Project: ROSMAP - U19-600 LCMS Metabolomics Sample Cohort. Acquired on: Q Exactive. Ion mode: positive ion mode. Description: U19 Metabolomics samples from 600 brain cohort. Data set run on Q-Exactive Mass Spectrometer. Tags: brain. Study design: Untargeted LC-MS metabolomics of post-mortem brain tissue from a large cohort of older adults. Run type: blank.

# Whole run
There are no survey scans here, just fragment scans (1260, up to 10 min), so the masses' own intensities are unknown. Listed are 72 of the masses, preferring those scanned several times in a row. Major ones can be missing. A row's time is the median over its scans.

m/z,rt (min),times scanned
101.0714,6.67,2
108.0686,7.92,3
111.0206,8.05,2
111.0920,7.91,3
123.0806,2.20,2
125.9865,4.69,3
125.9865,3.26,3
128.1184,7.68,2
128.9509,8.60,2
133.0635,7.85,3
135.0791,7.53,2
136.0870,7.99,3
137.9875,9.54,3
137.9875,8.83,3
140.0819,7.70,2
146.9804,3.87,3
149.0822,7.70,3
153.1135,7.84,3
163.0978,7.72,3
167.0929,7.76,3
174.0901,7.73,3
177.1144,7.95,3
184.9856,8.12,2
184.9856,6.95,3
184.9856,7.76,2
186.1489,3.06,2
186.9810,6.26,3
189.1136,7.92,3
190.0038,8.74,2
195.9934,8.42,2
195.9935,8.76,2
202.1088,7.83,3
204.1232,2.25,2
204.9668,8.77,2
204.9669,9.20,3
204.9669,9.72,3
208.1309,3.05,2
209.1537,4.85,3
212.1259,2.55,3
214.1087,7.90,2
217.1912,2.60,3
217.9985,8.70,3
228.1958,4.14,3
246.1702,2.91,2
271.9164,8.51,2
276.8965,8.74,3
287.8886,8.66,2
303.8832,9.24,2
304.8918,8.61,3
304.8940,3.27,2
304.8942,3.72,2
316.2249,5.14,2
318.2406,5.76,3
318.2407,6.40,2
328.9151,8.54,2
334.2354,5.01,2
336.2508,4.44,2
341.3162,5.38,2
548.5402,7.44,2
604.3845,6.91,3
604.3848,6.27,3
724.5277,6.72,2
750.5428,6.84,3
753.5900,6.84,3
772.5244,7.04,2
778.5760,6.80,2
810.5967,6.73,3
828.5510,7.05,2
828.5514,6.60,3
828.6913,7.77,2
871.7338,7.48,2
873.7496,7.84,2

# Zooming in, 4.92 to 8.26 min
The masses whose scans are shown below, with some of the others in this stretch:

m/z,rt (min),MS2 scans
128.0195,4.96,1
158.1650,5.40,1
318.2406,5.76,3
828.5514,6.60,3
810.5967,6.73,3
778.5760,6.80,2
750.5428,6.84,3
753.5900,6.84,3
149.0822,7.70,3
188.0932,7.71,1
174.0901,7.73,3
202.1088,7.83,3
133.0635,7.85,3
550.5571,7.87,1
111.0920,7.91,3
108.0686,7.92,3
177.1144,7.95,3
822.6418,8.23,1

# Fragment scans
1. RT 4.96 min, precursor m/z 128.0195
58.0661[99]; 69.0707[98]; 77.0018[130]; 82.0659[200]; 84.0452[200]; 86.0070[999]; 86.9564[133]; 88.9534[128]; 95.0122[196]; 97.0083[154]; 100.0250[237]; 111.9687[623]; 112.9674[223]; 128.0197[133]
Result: Precursor loses CO to 100.0250.

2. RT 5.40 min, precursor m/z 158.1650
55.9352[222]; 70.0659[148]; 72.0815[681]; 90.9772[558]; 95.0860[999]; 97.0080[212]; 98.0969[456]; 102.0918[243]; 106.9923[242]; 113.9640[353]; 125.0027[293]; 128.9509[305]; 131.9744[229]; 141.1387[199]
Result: Likely formula C8H19N3 ([M+H]+, ion C8H20N3+). Much of the strong signal is not assigned to this ion.

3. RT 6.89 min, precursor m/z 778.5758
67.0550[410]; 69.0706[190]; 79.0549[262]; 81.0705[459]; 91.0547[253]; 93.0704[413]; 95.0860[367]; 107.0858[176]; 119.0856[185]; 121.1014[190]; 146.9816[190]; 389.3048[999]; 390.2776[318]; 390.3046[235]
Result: Tentative composition C45H81NO7P+.
Peak formulas, by exact mass: 390.2776 C20H41NO4P+ | 389.3048 C25H41O3+ | 121.1014 C9H13+ | 119.0856 C9H11+ | 107.0858 C8H11+ | 95.0860 C7H11+ | 93.0704 C7H9+ | 91.0547 C7H7+ | 81.0705 C6H9+ | 79.0549 C6H7+ | 69.0706 C5H9+ | 67.0550 C5H7+

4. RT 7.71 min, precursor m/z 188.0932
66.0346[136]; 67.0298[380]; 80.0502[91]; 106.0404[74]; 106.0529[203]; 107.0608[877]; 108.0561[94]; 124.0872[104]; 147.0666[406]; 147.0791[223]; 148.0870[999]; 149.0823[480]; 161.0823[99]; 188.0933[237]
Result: Tentative composition C9H10N5+. The call may need more than this one scan.
Peak formulas, by exact mass: 188.0933 precursor | 161.0823 C8H9N4+ loss of HCN | 149.0823 C7H9N4+ loss of C2HN | 148.0870 C8H10N3+ loss of CN2 | 147.0791 C8H9N3+• | 147.0666 C7H7N4+ loss of C2H3N | 108.0561 C5H6N3+ loss of C4H4N2 | 107.0608 C6H7N2+ loss of C3H3N3 | 106.0529 C6H6N2+• | 106.0404 C5H4N3+ loss of C4H6N2 | 80.0502 C5H6N+ loss of C4H4N4 | 67.0298 C3H3N2+ loss of C6H7N3 | 66.0346 C4H4N+ loss of C5H6N4

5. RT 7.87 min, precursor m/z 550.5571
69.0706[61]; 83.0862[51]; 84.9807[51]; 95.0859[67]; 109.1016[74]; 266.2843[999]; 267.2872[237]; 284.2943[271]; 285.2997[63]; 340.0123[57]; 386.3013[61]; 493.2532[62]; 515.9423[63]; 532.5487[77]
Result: Ranked ion formulas (unconfirmed): C36H72NO2+ 0.80. Assuming C36H72NO2+: assigned product ions: 532.5487 C36H70NO+, 266.2843 C18H36N+, 109.1016 C8H13+, 95.0859 C7H11+, 83.0862 C6H11+, 69.0706 C5H9+.

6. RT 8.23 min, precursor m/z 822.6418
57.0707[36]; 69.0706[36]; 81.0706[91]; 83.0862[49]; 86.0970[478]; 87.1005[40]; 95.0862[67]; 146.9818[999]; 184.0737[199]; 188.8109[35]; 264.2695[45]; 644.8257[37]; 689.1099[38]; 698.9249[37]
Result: Ion formula C46H89NNaO9+; adduct and structure open. Another ion of the same compound would help confirm this. Much of the strong signal is not assigned to this ion.

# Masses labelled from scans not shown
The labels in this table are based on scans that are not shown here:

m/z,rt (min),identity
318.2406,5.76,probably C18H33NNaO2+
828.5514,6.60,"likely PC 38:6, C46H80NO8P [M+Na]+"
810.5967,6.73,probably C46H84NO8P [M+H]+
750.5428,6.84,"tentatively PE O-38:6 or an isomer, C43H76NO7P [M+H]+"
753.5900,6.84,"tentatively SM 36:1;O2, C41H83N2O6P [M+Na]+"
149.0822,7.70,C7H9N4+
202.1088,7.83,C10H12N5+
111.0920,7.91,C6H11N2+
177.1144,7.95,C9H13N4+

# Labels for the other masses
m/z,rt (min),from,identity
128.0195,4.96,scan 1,no label
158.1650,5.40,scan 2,probably C8H19N3 [M+H]+ (the spectrum may be mixed)
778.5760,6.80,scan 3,tentatively C45H81NO7P+
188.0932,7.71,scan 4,tentatively C9H10N5+
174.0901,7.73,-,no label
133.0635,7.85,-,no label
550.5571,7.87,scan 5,no label
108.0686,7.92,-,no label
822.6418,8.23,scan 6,probably C46H89NNaO9+ (the spectrum may be mixed)